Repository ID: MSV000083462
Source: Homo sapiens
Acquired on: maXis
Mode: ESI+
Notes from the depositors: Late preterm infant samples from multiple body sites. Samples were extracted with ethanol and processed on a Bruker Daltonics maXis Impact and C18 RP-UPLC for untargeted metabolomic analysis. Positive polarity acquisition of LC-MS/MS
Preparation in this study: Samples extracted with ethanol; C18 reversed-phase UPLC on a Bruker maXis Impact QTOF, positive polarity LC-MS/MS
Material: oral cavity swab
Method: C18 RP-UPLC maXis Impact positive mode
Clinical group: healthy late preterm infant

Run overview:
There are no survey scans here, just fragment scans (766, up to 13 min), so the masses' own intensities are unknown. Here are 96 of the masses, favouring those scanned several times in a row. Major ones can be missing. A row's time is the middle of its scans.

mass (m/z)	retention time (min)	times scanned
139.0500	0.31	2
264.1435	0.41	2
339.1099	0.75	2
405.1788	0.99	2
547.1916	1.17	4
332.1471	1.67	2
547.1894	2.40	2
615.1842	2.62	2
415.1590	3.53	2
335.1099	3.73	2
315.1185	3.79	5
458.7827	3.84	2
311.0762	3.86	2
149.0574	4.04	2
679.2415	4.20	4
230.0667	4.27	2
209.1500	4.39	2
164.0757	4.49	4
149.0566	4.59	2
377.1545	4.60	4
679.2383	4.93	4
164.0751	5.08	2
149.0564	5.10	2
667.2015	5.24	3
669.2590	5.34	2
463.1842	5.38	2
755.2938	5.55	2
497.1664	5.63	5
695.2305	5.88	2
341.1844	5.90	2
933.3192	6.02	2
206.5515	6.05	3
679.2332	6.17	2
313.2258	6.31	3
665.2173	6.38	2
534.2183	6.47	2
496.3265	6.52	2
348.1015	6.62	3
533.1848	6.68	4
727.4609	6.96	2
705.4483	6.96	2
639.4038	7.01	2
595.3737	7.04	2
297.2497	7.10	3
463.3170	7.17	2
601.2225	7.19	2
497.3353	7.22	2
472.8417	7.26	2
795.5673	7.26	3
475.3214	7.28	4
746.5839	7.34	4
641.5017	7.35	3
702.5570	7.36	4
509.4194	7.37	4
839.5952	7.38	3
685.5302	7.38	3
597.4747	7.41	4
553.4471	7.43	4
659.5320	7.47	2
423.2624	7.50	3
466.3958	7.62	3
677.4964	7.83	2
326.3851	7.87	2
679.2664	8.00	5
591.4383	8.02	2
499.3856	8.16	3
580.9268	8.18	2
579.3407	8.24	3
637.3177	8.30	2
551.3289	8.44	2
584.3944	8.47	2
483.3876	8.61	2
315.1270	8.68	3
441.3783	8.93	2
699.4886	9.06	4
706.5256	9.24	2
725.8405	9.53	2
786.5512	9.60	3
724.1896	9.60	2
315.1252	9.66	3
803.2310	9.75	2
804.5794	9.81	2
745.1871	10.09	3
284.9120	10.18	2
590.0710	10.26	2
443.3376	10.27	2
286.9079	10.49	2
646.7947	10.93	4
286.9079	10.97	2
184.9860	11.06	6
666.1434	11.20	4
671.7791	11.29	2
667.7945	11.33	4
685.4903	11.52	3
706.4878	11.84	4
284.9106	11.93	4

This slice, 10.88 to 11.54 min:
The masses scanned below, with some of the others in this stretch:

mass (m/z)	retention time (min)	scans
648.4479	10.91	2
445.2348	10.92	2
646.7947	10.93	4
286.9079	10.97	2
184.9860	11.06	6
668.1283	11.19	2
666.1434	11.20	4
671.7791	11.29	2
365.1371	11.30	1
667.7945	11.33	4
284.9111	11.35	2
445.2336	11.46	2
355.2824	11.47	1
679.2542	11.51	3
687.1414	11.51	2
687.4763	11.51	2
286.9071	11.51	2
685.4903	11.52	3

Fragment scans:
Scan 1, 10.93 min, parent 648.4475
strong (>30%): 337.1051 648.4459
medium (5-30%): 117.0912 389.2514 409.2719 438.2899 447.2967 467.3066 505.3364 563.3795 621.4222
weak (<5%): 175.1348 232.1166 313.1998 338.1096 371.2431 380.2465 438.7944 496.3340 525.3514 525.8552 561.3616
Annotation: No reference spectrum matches. Tentative formulas, best first: C37H62NO8+, score 0.30.

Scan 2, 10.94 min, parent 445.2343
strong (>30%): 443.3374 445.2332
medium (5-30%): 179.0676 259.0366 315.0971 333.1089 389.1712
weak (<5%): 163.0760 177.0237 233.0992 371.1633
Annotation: Ion formula probably C20H39NaO7P+.

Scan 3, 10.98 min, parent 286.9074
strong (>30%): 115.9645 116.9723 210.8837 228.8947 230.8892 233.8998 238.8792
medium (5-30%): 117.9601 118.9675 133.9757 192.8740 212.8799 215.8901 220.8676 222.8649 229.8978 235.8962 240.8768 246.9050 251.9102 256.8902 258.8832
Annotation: Reads as inorganic or metal-containing ion.

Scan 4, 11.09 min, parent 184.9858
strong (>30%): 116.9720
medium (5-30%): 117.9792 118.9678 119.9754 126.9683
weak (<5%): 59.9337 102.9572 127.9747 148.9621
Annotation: Reads as inorganic or metal-containing ion.

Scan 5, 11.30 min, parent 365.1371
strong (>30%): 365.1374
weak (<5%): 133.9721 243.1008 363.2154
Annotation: The ion is C20H22NaO5+. This scan alone may not settle the call.

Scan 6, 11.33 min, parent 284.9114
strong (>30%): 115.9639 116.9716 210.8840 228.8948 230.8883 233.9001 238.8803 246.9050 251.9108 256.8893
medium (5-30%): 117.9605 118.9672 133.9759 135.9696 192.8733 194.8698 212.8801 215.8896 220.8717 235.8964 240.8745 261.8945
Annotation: Reads as inorganic or metal-containing ion.

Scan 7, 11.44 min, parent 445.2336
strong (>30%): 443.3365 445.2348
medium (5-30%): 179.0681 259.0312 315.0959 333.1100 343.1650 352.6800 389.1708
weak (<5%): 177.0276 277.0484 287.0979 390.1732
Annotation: Ion formula probably C20H39NaO7P+. Some main peaks are unassigned, so the spectrum may be mixed.

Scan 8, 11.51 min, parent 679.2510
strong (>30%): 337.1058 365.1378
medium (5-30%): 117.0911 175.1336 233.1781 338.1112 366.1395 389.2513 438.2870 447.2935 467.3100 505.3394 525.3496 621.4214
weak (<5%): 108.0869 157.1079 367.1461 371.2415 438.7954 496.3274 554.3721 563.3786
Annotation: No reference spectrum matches. Formula: undetermined.

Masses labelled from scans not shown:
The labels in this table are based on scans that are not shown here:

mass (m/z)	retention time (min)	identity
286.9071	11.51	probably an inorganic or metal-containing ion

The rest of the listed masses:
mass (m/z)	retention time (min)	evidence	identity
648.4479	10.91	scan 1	unknown
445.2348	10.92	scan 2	tentatively C20H39NaO7P+
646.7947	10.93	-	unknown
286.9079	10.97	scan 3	probably an inorganic or metal-containing ion
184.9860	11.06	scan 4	probably an inorganic or metal-containing ion
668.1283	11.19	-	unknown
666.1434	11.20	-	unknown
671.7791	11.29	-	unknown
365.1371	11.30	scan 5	probably C20H22NaO5+
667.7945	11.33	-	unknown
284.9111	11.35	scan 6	probably an inorganic or metal-containing ion
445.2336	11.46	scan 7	tentatively C20H39NaO7P+ (the spectrum may be mixed)
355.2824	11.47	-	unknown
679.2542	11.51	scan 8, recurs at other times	unknown (perhaps background, or a peak's tail)
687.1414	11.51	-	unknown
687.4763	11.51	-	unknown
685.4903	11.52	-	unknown